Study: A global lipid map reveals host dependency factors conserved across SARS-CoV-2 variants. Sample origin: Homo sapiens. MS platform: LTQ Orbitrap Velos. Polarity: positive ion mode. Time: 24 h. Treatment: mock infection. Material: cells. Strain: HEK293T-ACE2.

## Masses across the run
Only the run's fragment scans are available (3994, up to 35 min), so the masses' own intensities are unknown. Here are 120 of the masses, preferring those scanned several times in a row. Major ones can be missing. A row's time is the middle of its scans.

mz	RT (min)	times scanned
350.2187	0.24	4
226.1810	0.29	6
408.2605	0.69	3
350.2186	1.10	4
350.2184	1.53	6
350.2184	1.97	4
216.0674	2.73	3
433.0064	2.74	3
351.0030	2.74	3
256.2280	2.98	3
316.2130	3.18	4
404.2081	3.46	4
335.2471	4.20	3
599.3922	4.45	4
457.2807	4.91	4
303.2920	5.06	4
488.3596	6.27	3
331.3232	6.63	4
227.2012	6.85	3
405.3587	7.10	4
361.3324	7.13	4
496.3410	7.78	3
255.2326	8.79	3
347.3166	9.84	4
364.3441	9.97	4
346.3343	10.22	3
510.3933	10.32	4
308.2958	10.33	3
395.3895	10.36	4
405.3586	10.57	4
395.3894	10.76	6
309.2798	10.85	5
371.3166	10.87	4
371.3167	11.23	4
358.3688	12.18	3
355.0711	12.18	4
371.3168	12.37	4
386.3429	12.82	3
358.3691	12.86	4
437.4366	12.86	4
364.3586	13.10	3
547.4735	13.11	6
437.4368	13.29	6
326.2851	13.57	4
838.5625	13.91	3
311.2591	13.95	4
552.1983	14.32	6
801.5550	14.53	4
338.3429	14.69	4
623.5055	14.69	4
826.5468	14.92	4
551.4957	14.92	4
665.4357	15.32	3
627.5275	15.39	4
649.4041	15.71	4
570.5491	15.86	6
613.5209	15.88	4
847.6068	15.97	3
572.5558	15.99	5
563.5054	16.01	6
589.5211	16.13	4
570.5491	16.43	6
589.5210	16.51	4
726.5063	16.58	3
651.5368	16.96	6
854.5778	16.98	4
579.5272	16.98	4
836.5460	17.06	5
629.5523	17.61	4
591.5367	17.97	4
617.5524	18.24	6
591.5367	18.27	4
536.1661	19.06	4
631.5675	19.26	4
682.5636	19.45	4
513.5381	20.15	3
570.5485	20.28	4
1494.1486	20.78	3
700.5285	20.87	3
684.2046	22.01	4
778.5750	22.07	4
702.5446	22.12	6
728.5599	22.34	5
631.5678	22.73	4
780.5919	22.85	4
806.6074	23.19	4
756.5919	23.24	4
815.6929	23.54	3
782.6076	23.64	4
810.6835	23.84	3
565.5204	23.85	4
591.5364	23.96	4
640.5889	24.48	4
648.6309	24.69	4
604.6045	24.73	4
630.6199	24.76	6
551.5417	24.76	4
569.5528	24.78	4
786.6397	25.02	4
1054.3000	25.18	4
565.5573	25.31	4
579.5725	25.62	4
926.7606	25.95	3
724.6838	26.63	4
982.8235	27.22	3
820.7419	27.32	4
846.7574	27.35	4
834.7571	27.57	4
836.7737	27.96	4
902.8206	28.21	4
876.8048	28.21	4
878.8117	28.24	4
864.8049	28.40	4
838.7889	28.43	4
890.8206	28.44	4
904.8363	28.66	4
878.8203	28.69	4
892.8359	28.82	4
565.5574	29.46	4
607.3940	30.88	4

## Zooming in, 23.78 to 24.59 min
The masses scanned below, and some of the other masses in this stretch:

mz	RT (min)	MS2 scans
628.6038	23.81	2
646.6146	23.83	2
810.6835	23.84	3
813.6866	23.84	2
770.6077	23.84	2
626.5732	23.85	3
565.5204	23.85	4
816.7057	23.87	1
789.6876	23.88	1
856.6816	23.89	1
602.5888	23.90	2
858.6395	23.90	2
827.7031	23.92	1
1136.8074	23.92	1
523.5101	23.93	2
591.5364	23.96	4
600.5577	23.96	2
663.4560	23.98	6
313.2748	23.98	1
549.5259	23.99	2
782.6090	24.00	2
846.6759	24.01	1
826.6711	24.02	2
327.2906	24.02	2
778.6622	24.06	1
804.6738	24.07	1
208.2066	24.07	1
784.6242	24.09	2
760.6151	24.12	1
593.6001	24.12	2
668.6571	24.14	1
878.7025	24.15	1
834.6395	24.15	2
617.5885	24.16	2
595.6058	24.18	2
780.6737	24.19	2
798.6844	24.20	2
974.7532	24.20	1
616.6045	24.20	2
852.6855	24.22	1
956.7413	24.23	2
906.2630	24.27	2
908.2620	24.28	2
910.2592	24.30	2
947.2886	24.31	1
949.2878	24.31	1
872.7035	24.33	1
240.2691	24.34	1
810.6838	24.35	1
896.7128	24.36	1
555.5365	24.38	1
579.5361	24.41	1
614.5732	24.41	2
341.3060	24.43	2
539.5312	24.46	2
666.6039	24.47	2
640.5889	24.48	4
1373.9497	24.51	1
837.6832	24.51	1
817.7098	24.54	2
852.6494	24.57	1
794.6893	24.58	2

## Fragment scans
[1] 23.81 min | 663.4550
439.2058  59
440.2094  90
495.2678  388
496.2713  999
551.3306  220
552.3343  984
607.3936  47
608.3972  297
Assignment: [M+H]+ of C42H63O4P, probably Tris(2,4-di-tert-butylphenyl)phosphate, CC(C)(C)c1ccc(OP(=O)(Oc2ccc(C(C)(C)C)cc2C(C)(C)C)Oc2ccc(C(C)(C)C)cc2C(C)(C)C)c(C(C)(C)C)c1.

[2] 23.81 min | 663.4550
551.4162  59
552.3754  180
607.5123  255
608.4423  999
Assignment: The ion is C42H64O4P+. A better scan would help confirm this. Much of the strong signal is not assigned to this ion.

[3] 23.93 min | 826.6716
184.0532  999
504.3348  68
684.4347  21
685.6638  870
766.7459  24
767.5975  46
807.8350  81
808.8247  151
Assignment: Ion C48H93NO7P+, likely [M+H]+ of C48H92NO7P; structure open. Estimated probability 0.83. Class: Glycerophospholipids. A better scan would help confirm this.
Annotated peaks: 685.6638: C43H90O3P+ | 767.5975: C45H84O7P+ (C3H9N lost)

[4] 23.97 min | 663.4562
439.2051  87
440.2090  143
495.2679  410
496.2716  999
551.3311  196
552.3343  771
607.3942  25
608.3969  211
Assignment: [M+H]+ of C42H63O4P, probably Tris(2,4-di-tert-butylphenyl)phosphate, CC(C)(C)c1ccc(OP(=O)(Oc2ccc(C(C)(C)C)cc2C(C)(C)C)Oc2ccc(C(C)(C)C)cc2C(C)(C)C)c(C(C)(C)C)c1.

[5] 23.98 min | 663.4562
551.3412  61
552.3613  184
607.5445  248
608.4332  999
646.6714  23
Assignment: The ion is C42H64O4P+. A better scan would help confirm this.

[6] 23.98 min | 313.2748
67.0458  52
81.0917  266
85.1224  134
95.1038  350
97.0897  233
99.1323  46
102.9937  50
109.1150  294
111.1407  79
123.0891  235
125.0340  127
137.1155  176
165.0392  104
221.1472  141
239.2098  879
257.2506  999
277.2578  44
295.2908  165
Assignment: The ion is C19H37O3+. A better scan would help confirm this. Much of the strong signal is not assigned to this ion.

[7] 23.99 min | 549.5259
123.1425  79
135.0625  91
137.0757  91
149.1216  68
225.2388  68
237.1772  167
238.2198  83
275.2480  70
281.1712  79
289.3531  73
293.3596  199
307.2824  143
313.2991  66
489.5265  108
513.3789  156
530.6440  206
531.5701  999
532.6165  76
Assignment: Tentative composition C36H69O3+. A better scan would help confirm this. Much of the strong signal is not assigned to this ion.

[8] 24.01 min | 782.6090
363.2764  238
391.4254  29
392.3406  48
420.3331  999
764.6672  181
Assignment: Tentative composition C45H85NO7P+.

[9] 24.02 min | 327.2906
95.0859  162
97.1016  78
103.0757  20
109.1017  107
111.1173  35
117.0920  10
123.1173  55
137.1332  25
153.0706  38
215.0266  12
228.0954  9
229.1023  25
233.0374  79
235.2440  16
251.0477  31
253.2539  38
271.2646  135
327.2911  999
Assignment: Likely the lipid MG 17:0 (C20H40O4, [M+H-H2O]+). Estimated probability 0.75.
Annotated peaks: 95.0859: C7H11+ | 97.1016: C7H13+ | 103.0757: C5H11O2+ | 109.1017: C8H13+ | 111.1173: C8H15+ | 117.0920: C6H13O2+ | 123.1173: C9H15+ | 137.1332: C10H17+ | 235.2440: C17H31+ (C3H8O3 lost) | 253.2539: C17H33O+ (C3H6O2 lost) | 271.2646: C17H35O2+ (C3H4O lost) | 327.2911: C20H39O3+ precursor

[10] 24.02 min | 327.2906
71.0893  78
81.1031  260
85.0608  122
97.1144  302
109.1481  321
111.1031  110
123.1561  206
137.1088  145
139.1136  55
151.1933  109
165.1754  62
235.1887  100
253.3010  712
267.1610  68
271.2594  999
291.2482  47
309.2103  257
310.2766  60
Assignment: The ion is C20H39O3+. A better scan would help confirm this. Much of the strong signal is not assigned to this ion.

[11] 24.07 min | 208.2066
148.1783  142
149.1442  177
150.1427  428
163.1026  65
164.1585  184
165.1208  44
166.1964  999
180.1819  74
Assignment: Tentative composition C14H26N+. Much of the strong signal is not assigned to this ion.

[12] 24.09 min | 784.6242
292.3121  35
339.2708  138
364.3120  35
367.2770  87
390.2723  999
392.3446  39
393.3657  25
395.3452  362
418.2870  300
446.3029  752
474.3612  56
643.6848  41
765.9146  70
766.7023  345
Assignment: Tentative composition C45H87NO7P+.

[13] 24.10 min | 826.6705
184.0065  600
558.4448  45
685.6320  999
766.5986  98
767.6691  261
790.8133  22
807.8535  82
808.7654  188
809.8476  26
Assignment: Ion C48H93NO7P+, likely [M+H]+ of C48H92NO7P; structure open. A better scan would help confirm this. Estimated probability 0.79.
Annotated peaks: 767.6691: C47H92O5P+ (CHNO2 lost)

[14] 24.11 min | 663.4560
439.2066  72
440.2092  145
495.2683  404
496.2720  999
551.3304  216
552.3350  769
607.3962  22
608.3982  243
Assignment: [M+H]+ of C42H63O4P, probably Tris(2,4-di-tert-butylphenyl)phosphate, CC(C)(C)c1ccc(OP(=O)(Oc2ccc(C(C)(C)C)cc2C(C)(C)C)Oc2ccc(C(C)(C)C)cc2C(C)(C)C)c(C(C)(C)C)c1.

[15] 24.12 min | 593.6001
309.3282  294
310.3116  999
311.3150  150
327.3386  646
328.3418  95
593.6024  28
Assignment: [M+H]+ of C38H76N2O2; probably CCCCCCCCCCCCCCCCCC(=O)NCCNC(=O)CCCCCCCCCCCCCCCCC or a near isomer. Estimated probability 0.75. Class: Fatty Acyls.
Annotated peaks: 309.3282: C20H41N2+ | 310.3116: C20H40NO+ | 327.3386: C20H43N2O+ | 593.6024: C38H77N2O2+ precursor

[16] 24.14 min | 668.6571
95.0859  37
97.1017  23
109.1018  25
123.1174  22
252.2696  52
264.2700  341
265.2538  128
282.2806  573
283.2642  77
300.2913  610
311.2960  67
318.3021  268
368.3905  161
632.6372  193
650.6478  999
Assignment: Tentatively the lipid Cer 42:0;O3 (C42H85NO4, [M+H]+). Estimated probability 0.54.
Annotated peaks: 252.2696: C17H34N+ | 264.2700: C18H34N+ | 265.2538: C18H33O+ | 282.2806: C18H36NO+ | 283.2642: C18H35O2+ | 300.2913: C18H38NO2+ | 311.2960: C20H39O2+ | 318.3021: C18H40NO3+ | 368.3905: C24H50NO+ | 632.6372: C42H82NO2+ (2 H2O lost) | 650.6478: C42H84NO3+ (H2O lost)

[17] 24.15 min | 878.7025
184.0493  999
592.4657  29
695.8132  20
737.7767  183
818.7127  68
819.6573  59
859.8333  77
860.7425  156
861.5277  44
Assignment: Tentatively the lipid PC 44:3 (C52H98NO8P, [M+H-H2O]+). Estimated probability 0.51.

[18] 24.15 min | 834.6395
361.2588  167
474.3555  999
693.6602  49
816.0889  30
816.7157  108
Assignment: Tentative composition C49H89NO7P+.

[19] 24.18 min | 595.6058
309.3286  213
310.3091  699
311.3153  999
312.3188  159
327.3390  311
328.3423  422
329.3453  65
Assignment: Tentative composition C38H77N2O2+. What was isolated is the M+2 isotope of that ion.

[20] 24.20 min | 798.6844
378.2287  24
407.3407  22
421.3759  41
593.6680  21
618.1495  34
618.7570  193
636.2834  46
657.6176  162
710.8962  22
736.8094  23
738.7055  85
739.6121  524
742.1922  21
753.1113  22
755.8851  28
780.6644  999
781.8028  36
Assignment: Tentative composition C47H92NO8+.

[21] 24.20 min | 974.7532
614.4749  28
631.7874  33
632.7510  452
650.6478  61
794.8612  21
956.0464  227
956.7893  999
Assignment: Tentative composition C54H104NO13+. Much of the strong signal is not assigned to this ion.

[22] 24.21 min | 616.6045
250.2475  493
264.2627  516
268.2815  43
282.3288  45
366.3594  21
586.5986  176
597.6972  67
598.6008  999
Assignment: The ion is C41H78NO2+. A better scan would help confirm this.

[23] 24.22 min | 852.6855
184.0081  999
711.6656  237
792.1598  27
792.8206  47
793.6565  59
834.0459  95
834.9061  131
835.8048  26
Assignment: Tentative composition C50H95NO7P+. Estimated probability 0.87. Class: Glycerophospholipids. A better scan would help confirm this.
Annotated peaks: 711.6656: C48H87O3+

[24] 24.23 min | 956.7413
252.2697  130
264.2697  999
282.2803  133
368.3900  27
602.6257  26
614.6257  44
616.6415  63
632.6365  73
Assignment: Tentatively the lipid Hex2Cer 42:1;O2 (C54H103NO13, [M+H-H2O]+). Estimated probability 0.67.
Annotated peaks: 252.2697: C17H34N+ | 264.2697: C18H34N+ | 282.2803: C18H36NO+ | 614.6257: C42H80NO+ | 616.6415: C42H82NO+ | 632.6365: C42H82NO2+

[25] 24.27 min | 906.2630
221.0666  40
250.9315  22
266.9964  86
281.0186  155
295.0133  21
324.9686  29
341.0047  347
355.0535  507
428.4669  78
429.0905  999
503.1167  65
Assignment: Reads as siloxane background ion. Estimated probability 0.95.

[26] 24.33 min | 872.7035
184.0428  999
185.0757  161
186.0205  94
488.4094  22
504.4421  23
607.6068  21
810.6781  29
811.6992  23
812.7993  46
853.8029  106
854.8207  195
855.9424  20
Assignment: Tentative composition C50H97NO8P+. What was isolated is the M+2 isotope of that ion.

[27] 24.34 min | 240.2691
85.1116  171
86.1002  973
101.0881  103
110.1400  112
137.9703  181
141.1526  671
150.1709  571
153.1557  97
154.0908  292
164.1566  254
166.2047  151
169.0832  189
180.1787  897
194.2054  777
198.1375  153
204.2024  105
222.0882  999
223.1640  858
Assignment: Tentative composition C16H34N+. Much of the strong signal is not assigned to this ion.

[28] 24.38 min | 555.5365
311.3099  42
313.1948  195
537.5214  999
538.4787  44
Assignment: Tentative composition C35H71O4+.

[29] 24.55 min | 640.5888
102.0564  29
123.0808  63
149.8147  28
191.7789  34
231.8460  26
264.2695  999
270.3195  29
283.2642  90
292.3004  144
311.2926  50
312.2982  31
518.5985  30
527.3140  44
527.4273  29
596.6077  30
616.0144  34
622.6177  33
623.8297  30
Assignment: Tentatively the lipid Cer 39:1;O4 (C39H77NO5, [M+H]+). A better scan would help confirm this. Estimated probability 0.54.
Annotated peaks: 123.0808: C8H11O+ | 264.2695: C18H34N+ | 283.2642: C18H35O2+ | 292.3004: C20H38N+

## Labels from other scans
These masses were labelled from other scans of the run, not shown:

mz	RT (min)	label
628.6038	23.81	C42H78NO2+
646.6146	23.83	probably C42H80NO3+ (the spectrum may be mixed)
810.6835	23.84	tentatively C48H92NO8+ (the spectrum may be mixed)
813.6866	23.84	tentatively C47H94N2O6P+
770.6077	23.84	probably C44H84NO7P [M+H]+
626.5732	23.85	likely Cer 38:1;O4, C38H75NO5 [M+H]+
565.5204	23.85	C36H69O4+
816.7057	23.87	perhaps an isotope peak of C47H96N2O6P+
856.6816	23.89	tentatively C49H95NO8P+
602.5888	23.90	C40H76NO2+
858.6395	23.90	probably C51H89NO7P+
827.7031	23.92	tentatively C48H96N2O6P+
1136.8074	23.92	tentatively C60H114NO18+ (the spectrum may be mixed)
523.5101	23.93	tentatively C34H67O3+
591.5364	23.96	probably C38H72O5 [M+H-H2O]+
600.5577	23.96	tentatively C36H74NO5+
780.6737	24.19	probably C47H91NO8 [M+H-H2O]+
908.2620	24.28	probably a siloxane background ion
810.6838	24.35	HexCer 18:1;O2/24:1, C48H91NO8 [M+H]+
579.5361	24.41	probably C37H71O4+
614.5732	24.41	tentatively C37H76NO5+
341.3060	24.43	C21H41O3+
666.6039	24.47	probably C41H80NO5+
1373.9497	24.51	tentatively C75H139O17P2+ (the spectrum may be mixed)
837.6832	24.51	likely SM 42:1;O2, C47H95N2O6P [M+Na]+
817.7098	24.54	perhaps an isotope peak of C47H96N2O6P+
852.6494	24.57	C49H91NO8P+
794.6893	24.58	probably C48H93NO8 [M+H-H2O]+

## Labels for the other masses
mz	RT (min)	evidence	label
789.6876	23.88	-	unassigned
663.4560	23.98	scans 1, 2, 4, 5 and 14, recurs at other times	likely Tris(2,4-di-tert-butylphenyl)phosphate, C42H63O4P [M+H]+, usually a lab contaminant (perhaps background, or a peak's tail)
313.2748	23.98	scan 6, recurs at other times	probably C19H37O3+ (the spectrum may be mixed) (perhaps background, or a peak's tail)
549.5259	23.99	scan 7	tentatively C36H69O3+ (the spectrum may be mixed)
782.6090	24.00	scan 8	tentatively C45H85NO7P+
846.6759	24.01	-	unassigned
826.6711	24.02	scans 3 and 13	probably C48H92NO7P [M+H]+
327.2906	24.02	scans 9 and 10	likely MG 17:0, C20H40O4 [M+H-H2O]+
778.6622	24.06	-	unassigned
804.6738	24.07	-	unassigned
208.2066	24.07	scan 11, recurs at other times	tentatively C14H26N+ (the spectrum may be mixed) (perhaps background, or a peak's tail)
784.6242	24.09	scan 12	tentatively C45H87NO7P+
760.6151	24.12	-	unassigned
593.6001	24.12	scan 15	likely CCCCCCCCCCCCCCCCCC(=O)NCCNC(=O)CCCCCCCCCCCCCCCCC or an isomer, C38H76N2O2 [M+H]+, usually a lab contaminant
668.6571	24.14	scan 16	tentatively Cer 42:0;O3, C42H85NO4 [M+H]+
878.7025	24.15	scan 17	tentatively PC 44:3, C52H98NO8P [M+H-H2O]+
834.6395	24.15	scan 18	tentatively C49H89NO7P+
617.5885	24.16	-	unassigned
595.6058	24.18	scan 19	perhaps an isotope peak of C38H77N2O2+
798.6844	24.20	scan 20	tentatively C47H92NO8+
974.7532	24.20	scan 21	tentatively C54H104NO13+ (the spectrum may be mixed)
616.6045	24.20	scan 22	probably C41H78NO2+
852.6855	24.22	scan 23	tentatively C50H95NO7P+
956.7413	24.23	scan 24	tentatively Hex2Cer 42:1;O2, C54H103NO13 [M+H-H2O]+
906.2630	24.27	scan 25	probably a siloxane background ion
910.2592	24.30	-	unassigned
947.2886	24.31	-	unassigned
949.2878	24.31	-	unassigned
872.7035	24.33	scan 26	perhaps an isotope peak of C50H97NO8P+
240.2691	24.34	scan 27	tentatively C16H34N+ (the spectrum may be mixed)
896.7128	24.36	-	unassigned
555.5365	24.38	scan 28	tentatively C35H71O4+
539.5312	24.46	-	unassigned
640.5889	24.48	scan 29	tentatively Cer 39:1;O4, C39H77NO5 [M+H]+